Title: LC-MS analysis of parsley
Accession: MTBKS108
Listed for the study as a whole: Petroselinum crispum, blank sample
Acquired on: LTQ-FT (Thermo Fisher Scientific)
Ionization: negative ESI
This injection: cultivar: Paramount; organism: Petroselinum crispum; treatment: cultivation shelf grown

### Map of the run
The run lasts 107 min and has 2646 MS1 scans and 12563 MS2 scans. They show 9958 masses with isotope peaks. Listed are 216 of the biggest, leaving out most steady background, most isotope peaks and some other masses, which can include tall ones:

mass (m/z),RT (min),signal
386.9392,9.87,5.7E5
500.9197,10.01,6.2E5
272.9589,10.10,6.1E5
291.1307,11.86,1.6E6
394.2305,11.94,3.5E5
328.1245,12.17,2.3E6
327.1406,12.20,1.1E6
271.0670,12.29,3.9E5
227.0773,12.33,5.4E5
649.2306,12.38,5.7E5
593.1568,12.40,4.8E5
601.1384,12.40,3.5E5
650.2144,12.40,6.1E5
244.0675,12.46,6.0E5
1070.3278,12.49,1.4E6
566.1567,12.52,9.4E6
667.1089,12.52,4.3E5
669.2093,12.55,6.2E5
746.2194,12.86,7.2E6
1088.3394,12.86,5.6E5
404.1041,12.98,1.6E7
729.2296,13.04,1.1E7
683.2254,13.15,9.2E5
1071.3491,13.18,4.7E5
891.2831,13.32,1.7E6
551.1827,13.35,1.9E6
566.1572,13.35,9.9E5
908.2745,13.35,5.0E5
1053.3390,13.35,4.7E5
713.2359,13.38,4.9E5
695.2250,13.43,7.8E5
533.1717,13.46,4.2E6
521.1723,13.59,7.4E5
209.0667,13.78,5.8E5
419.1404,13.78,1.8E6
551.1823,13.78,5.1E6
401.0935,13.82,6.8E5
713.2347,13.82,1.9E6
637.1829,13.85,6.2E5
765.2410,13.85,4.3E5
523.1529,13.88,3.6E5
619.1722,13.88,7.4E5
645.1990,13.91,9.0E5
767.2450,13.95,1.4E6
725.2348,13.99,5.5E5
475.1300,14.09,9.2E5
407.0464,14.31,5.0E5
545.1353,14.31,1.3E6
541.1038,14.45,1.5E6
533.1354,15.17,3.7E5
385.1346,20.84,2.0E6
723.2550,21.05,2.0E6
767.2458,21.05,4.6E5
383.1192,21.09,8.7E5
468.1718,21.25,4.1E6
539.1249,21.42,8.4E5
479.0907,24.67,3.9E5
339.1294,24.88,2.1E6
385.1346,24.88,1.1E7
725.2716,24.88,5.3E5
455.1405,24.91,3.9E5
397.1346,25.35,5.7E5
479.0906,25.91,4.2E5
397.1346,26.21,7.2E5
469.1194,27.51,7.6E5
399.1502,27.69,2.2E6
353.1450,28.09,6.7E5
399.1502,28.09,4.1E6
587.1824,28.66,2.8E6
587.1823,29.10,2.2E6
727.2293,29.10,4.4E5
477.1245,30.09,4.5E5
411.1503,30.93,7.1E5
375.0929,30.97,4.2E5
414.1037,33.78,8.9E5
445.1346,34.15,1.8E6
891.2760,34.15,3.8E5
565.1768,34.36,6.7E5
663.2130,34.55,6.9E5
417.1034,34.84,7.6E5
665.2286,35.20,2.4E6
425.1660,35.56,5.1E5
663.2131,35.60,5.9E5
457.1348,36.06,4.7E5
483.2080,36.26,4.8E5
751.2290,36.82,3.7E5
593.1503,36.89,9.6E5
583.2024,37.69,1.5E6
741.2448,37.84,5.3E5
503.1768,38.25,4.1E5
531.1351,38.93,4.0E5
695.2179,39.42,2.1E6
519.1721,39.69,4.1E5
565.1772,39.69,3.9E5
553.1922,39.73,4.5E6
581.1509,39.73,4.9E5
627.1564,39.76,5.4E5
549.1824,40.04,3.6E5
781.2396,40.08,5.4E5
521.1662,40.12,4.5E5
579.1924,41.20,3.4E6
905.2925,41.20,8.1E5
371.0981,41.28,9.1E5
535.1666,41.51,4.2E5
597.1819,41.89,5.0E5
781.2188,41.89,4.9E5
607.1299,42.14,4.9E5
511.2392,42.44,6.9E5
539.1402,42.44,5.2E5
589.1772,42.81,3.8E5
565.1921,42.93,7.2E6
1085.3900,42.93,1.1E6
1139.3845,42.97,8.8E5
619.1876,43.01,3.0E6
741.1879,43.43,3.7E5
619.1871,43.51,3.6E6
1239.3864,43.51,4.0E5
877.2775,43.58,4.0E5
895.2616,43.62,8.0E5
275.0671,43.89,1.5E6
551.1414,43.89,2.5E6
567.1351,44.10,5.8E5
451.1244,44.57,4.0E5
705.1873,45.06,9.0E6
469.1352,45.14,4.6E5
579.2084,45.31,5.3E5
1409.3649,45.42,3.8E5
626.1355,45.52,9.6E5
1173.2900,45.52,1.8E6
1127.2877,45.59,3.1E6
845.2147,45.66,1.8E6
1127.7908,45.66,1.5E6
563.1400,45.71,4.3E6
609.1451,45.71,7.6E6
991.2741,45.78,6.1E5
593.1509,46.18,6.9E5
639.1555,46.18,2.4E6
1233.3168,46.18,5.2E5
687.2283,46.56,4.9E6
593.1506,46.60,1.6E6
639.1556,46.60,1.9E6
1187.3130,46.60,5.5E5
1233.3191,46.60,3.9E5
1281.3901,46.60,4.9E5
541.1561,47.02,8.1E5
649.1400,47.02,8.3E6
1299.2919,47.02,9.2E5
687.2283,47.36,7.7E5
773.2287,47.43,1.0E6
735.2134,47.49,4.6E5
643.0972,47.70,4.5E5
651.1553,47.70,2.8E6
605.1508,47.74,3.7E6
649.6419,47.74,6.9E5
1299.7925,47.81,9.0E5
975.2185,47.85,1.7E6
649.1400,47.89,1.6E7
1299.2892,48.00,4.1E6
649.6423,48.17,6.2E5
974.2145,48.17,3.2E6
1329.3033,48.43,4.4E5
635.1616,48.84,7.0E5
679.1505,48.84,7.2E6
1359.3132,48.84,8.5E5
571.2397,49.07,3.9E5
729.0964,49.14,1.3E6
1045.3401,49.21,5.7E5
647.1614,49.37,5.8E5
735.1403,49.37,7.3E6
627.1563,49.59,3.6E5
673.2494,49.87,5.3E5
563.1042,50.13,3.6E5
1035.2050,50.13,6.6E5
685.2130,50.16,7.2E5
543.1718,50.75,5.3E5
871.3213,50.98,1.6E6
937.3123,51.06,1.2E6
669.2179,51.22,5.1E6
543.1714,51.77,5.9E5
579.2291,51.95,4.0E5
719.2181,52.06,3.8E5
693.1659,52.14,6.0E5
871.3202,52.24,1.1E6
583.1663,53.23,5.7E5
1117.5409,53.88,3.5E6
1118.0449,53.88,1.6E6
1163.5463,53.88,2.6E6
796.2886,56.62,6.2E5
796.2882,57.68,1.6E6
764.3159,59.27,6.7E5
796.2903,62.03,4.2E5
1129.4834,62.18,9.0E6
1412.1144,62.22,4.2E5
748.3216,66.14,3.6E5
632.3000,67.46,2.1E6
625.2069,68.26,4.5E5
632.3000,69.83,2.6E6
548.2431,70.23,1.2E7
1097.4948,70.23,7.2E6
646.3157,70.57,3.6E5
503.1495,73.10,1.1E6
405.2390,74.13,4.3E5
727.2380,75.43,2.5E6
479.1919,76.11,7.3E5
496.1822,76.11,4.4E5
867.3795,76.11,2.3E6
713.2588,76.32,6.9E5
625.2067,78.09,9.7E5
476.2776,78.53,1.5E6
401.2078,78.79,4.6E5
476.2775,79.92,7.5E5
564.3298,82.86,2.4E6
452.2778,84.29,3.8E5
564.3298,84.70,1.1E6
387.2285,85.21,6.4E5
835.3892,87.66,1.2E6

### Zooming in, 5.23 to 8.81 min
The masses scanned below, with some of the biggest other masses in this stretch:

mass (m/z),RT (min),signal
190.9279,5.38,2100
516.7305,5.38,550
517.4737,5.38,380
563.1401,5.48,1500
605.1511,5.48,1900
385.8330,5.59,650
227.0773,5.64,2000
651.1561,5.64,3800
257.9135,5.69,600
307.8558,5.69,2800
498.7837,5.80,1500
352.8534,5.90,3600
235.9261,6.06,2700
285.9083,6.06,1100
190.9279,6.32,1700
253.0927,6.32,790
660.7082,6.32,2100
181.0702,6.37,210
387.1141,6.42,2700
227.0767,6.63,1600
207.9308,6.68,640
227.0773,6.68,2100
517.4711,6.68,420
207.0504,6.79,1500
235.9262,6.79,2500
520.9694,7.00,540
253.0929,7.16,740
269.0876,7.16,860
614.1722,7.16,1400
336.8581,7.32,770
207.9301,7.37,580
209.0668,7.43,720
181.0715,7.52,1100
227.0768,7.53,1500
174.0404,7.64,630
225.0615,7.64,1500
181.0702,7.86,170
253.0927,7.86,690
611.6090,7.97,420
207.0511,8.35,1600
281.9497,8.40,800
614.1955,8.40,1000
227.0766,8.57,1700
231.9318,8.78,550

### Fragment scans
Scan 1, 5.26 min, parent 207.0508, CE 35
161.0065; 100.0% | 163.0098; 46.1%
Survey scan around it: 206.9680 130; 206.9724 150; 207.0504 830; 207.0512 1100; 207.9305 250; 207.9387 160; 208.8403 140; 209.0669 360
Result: Tentative composition C7H11O7-. This scan alone may not settle the call. Much of the strong signal is not assigned to this ion. The spectrum may be mixed.

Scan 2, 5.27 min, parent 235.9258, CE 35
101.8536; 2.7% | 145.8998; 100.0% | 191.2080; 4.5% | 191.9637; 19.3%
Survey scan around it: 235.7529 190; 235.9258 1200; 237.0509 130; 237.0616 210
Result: Likely inorganic or metal-containing ion.

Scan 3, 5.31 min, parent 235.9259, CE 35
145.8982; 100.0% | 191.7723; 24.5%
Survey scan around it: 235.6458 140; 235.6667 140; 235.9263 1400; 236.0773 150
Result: Likely inorganic or metal-containing ion.

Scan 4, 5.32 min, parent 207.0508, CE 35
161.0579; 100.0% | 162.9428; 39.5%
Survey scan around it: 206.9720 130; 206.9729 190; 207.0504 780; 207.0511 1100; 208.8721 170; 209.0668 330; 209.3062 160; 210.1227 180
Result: Tentative composition C7H11O7-. This scan alone may not settle the call. Much of the strong signal is not assigned to this ion. The spectrum may be mixed.

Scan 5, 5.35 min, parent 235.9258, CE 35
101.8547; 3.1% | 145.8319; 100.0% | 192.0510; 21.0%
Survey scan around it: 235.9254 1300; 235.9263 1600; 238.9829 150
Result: Likely inorganic or metal-containing ion. The spectrum may be mixed.

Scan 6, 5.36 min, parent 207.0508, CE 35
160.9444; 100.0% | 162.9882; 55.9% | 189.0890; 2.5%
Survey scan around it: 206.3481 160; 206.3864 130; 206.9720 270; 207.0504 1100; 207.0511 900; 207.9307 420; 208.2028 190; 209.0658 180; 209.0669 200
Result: Tentative composition C7H11O7-. Much of the strong signal is not assigned to this ion. The spectrum may be mixed.

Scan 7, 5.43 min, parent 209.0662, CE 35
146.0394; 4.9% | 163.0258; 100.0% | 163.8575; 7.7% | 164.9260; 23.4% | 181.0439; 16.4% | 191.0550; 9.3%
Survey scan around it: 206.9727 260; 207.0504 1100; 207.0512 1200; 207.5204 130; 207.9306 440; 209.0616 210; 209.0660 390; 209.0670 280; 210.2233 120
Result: Tentative composition C7H13O7-. Another ion of the same compound would help confirm this. The spectrum may be mixed.
Fragment ions: 163.0258 = C5H7O6- loss of C2H6O

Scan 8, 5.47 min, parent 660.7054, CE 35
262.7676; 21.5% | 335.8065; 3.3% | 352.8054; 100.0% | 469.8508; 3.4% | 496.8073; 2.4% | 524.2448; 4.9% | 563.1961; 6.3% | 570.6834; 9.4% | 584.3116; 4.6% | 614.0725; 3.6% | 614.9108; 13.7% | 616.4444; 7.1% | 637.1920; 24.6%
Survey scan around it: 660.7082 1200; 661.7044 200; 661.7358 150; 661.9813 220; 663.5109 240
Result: Likely inorganic or metal-containing ion.

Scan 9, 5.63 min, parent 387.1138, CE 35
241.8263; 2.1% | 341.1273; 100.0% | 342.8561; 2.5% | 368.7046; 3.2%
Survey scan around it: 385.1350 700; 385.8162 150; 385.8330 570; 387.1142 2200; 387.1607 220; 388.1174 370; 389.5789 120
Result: Tentative composition C13H23O13-. This scan alone may not settle the call. Much of the strong signal is not assigned to this ion.

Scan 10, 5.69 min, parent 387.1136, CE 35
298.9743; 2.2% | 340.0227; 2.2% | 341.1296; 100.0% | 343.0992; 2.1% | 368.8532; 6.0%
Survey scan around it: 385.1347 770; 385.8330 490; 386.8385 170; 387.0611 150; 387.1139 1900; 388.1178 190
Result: Tentative composition C13H23O13-. This scan alone may not settle the call. Much of the strong signal is not assigned to this ion.

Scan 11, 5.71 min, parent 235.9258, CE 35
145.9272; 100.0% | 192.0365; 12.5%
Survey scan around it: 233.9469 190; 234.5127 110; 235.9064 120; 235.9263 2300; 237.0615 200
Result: Likely inorganic or metal-containing ion. This scan alone may not settle the call.

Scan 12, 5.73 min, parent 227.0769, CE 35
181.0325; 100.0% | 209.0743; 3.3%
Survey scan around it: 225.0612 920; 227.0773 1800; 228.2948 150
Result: Composition C7H15O8-; not identified further. This scan alone may not settle the call. Much of the strong signal is not assigned to this ion.

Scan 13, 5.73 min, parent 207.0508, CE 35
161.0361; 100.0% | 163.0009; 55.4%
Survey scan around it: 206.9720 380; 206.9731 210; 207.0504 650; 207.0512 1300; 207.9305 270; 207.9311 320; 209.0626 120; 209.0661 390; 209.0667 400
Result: Composition C7H11O7-; not identified further. This scan alone may not settle the call. Much of the strong signal is not assigned to this ion.

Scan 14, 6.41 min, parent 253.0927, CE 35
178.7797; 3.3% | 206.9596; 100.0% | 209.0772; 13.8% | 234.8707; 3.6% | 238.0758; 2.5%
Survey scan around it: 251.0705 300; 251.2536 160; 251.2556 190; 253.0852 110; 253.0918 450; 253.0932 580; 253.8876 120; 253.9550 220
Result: Tentative composition C9H17O8-. Much of the strong signal is not assigned to this ion. The spectrum may be mixed.

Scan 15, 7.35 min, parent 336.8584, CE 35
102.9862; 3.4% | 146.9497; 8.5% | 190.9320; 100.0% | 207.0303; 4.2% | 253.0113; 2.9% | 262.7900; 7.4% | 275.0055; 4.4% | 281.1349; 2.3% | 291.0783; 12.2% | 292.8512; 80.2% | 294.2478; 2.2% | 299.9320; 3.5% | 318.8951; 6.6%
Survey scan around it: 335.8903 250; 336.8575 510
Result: Likely inorganic or metal-containing ion.

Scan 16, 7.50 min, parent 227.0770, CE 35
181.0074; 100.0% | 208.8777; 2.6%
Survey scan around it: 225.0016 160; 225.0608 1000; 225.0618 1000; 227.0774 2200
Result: Composition C7H15O8-; not identified further. This scan alone may not settle the call. Much of the strong signal is not assigned to this ion.

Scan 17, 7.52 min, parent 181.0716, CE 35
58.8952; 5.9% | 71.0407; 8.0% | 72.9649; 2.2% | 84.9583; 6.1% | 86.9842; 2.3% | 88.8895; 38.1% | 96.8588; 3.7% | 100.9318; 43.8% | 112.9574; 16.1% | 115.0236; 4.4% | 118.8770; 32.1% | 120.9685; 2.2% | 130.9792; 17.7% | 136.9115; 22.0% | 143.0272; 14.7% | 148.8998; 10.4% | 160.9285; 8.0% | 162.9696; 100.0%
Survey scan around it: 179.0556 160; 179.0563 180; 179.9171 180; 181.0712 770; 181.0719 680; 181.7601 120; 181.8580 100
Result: Tentative composition C6H13O6-. Much of the strong signal is not assigned to this ion. The spectrum may be mixed.

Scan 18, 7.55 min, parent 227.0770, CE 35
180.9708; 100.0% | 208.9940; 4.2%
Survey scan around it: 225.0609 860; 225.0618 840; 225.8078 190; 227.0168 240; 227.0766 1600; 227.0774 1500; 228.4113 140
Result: Composition C7H15O8-; not identified further. This scan alone may not settle the call. Much of the strong signal is not assigned to this ion. The spectrum may be mixed.

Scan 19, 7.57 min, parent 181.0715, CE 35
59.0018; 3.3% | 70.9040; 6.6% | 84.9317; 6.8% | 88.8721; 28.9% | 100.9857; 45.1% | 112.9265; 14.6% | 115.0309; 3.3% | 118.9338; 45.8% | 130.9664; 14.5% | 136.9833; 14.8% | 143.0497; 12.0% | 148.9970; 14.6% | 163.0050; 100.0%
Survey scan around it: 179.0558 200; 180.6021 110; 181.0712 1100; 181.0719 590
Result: Tentative composition C6H13O6-. Much of the strong signal is not assigned to this ion.

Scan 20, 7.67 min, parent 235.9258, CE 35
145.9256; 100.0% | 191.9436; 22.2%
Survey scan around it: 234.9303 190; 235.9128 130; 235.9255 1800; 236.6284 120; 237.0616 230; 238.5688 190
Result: Likely inorganic or metal-containing ion. This scan alone may not settle the call.

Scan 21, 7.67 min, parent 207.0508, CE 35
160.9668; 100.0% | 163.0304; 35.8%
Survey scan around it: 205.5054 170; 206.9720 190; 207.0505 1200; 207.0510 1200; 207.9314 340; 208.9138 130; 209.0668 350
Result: Tentative composition C7H11O7-. This scan alone may not settle the call. Much of the strong signal is not assigned to this ion. The spectrum may be mixed.

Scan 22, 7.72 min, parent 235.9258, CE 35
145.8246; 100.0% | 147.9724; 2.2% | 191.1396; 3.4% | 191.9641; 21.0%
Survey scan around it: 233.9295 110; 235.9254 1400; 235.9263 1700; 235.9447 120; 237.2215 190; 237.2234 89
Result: Likely inorganic or metal-containing ion.

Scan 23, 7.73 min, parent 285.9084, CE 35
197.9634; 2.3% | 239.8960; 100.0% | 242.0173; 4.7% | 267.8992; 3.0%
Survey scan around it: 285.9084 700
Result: Likely inorganic or metal-containing ion.

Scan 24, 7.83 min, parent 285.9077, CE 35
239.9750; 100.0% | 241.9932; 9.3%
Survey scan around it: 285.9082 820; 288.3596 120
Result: Likely inorganic or metal-containing ion.

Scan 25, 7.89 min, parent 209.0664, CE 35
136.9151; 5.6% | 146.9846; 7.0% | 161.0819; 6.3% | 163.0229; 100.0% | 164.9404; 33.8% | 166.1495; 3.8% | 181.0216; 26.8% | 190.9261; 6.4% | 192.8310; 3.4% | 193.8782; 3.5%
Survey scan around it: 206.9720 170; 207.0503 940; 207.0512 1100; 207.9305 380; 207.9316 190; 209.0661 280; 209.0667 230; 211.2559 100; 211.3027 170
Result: Tentative composition C7H13O7-. This scan alone may not settle the call. Much of the strong signal is not assigned to this ion.

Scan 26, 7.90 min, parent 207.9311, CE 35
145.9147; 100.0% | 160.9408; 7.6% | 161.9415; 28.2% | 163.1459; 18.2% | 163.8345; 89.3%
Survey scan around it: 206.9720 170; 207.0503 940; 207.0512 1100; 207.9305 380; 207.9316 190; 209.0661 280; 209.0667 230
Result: Likely inorganic or metal-containing ion.

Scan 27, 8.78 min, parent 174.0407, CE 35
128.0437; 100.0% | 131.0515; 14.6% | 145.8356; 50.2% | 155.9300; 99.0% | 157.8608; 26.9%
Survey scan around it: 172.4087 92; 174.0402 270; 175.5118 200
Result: Tentative composition C6H8NO5-. Much of the strong signal is not assigned to this ion.

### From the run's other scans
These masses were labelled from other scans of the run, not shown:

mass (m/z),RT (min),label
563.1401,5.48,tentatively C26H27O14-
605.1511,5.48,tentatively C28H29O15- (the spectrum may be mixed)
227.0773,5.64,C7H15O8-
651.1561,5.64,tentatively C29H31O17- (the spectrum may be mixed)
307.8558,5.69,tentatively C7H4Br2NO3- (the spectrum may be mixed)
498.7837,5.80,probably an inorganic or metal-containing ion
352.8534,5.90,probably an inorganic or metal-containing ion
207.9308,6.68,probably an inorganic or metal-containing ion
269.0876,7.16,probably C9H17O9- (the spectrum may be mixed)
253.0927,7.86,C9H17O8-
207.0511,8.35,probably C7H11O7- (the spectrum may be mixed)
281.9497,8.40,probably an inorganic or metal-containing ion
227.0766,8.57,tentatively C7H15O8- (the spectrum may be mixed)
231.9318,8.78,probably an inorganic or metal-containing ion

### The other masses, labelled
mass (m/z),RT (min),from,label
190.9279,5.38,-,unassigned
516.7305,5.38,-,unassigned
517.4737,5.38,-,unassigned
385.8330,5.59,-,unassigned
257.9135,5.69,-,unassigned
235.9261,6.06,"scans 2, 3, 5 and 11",probably an inorganic or metal-containing ion
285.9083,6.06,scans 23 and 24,probably an inorganic or metal-containing ion
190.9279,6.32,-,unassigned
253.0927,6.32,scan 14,tentatively C9H17O8- (the spectrum may be mixed)
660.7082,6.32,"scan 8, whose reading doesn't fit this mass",unassigned
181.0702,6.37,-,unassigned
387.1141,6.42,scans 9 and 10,tentatively C13H23O13- (the spectrum may be mixed)
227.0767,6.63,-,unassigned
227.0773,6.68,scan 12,probably C7H15O8- (the spectrum may be mixed)
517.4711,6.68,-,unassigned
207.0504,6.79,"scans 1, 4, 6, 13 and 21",tentatively C7H11O7- (the spectrum may be mixed)
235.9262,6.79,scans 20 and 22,probably an inorganic or metal-containing ion
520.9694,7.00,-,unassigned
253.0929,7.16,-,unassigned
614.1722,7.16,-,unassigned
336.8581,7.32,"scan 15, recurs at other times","probably an inorganic or metal-containing ion (perhaps background, or a peak's tail)"
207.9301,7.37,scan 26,probably an inorganic or metal-containing ion
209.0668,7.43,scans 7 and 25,tentatively C7H13O7- (the spectrum may be mixed)
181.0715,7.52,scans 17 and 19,tentatively C6H13O6- (the spectrum may be mixed)
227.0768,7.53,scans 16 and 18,probably C7H15O8- (the spectrum may be mixed)
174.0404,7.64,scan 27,tentatively C6H8NO5- (the spectrum may be mixed)
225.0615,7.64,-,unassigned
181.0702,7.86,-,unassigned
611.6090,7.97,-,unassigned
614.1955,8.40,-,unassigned